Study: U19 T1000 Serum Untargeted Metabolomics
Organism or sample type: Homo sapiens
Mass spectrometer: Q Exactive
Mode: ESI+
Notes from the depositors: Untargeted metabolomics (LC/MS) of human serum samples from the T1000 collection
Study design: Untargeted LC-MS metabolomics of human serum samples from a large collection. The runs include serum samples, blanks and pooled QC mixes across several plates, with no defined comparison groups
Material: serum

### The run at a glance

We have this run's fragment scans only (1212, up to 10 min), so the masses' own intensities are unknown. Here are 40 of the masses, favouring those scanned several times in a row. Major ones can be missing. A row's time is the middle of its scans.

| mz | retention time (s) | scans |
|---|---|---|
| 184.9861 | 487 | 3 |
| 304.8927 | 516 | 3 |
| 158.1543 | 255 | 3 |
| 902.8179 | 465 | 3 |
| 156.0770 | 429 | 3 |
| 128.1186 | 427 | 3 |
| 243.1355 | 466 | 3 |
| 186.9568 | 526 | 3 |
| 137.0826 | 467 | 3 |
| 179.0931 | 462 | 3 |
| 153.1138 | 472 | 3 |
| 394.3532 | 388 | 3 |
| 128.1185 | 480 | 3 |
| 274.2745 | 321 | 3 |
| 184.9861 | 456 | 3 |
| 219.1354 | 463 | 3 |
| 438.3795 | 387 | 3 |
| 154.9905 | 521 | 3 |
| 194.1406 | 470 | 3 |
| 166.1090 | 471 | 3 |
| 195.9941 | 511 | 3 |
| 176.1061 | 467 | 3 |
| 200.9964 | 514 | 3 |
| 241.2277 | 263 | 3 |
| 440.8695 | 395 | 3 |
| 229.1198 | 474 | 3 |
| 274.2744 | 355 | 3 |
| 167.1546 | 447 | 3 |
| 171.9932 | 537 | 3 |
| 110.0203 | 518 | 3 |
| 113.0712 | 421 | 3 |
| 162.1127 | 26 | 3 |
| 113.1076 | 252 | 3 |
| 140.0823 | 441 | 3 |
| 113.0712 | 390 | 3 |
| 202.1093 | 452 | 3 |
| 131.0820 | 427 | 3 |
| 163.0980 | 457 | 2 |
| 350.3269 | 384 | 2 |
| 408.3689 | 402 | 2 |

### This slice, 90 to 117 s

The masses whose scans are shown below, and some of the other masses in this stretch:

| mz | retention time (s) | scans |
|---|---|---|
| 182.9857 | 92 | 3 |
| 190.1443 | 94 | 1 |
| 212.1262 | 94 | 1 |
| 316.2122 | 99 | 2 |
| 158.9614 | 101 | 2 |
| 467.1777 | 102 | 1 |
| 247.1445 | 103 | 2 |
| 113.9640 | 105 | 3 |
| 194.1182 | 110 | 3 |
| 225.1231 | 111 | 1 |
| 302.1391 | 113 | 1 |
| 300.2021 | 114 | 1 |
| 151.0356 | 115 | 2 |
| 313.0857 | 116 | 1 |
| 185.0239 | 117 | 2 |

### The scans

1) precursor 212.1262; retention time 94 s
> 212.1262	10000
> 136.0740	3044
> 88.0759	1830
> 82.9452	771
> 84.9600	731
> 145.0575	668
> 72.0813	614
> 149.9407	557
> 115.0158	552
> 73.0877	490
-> Tentative composition C9H19NNaO3+.
Assigned peaks: 212.1262: precursor; 136.0740: C6H11NNaO+; 88.0759: C4H10NO+; 72.0813: C4H10N+

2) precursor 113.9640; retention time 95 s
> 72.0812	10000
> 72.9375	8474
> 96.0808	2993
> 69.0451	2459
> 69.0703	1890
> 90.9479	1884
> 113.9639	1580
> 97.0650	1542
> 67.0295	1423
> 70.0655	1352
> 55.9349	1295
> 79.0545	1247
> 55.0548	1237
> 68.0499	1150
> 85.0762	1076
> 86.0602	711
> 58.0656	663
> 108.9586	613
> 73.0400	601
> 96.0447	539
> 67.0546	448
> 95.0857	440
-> Likely iron adduct ion: FeC2H4NO+. This scan alone may not settle the call.

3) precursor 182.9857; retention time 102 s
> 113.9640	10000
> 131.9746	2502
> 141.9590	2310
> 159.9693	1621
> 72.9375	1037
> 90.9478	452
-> Likely inorganic or metal-containing ion.

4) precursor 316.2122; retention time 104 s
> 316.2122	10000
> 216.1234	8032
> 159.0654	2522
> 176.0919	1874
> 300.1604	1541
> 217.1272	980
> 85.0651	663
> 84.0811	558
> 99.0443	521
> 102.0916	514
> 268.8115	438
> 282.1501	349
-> Tentatively COC(=O)CCC(=O)OCCN1C(C)(C)CC(O)CC1(C)C (C16H29NO5, [M+H]+).
Assigned peaks: 316.2122: precursor; 216.1234: C10H18NO4+; 176.0919: C7H14NO4+; 159.0654: C7H11O4+; 102.0916: C5H12NO+; 99.0443: C5H7O2+; 85.0651: C5H9O+; 84.0811: C5H10N+
Chance of each structure for C16H29NO5 [M+H]+: COC(=O)CCC(=O)OCCN1C(C)(C)CC(O)CC1(C)C, p=63%; C=C(CC(=O)OC)OOCCN1C(C)(C)CC(O)CC1(C)C, p=6%; COC(=O)CCC(=O)OCCN1C(C)(C)CCC(O)C1(C)C, p=3%; none of these, p=28%

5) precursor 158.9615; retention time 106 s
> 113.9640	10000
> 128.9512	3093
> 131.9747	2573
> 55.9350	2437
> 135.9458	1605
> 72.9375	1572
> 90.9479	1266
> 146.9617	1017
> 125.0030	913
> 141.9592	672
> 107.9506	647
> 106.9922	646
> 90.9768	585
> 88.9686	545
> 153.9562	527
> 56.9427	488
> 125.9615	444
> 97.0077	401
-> Likely salt cluster ion.

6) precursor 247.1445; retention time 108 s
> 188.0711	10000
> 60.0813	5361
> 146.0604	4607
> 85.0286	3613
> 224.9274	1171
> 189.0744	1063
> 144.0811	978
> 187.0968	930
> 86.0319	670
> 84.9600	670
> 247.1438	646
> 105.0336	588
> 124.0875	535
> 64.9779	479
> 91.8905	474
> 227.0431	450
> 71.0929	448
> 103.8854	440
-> [M]+ of C14H19N2O2, probably Hypaphorine, C[N+](C)(C)C(Cc1c[nH]c2ccccc12)C(=O)O. Class: Carboxylic acids and derivatives.
Assigned peaks: 247.1438: precursor; 188.0711: C11H10NO2+ (*C(Cc1c[nH]c2ccccc12)C(=O)O); 146.0604: C9H8NO+; 144.0811: C10H10N+; 105.0336: C7H5O+; 85.0286: C4H5O2+; 60.0813: C3H10N+ protonated trimethylamine
Chance of each structure for C14H19N2O2 [M]+: Hypaphorine, C[N+](C)(C)C(Cc1c[nH]c2ccccc12)C(=O)O, p=87%; none of these, p=13%

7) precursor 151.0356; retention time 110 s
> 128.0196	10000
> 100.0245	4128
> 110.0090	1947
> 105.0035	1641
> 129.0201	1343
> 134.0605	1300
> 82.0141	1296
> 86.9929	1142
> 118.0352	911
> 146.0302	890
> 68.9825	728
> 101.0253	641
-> Likely magnesium adduct ion: MgC5H7N2O2+.

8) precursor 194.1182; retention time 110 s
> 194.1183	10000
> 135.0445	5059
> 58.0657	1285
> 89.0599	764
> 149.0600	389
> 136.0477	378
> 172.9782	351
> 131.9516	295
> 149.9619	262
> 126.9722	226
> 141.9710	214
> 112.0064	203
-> Tentative composition C11H16NO2+.
Assigned peaks: 194.1183: precursor; 149.0600: C9H9O2+; 135.0445: C8H7O2+; 58.0657: C3H8N+
Chance of each structure for C11H16NO2 [M]+: (3-carboxyphenyl)methyl-trimethylazanium, C[N+](C)(C)Cc1cccc(C(=O)O)c1, p=40%; (4-carboxyphenyl)methyl-trimethylazanium, C[N+](C)(C)Cc1ccc(C(=O)O)cc1, p=5%; none of these, p=55%

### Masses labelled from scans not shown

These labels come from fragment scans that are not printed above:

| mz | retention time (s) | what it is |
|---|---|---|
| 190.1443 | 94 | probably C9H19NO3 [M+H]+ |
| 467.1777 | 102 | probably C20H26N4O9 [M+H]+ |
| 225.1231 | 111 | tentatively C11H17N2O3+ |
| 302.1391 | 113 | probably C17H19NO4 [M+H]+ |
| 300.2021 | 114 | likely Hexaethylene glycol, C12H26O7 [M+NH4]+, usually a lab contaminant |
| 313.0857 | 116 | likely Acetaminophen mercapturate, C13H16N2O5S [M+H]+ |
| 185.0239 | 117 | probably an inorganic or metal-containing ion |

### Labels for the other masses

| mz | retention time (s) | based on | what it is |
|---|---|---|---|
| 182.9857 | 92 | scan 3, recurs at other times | probably an inorganic or metal-containing ion (perhaps background, or a peak's tail) |
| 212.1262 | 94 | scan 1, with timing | probably [M+Na]+ of the molecule that gives 190.1443 (C9H19NO3) |
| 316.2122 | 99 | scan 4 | tentatively COC(=O)CCC(=O)OCCN1C(C)(C)CC(O)CC1(C)C, C16H29NO5 [M+H]+, usually a lab contaminant |
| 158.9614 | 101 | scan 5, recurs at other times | probably a salt cluster ion (perhaps background, or a peak's tail) |
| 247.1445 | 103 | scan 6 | likely Hypaphorine, C14H19N2O2 [M]+ |
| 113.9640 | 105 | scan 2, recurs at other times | probably an iron adduct ion (perhaps background, or a peak's tail) |
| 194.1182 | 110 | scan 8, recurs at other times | tentatively C11H16NO2+ (perhaps background, or a peak's tail) |
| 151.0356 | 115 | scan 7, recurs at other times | probably a magnesium adduct ion (perhaps background, or a peak's tail) |

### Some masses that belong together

- At 94 s, 2 masses probably come from one molecule, C9H19NO3: 190.1443 [M+H]+ and 212.1262 [M+Na]+.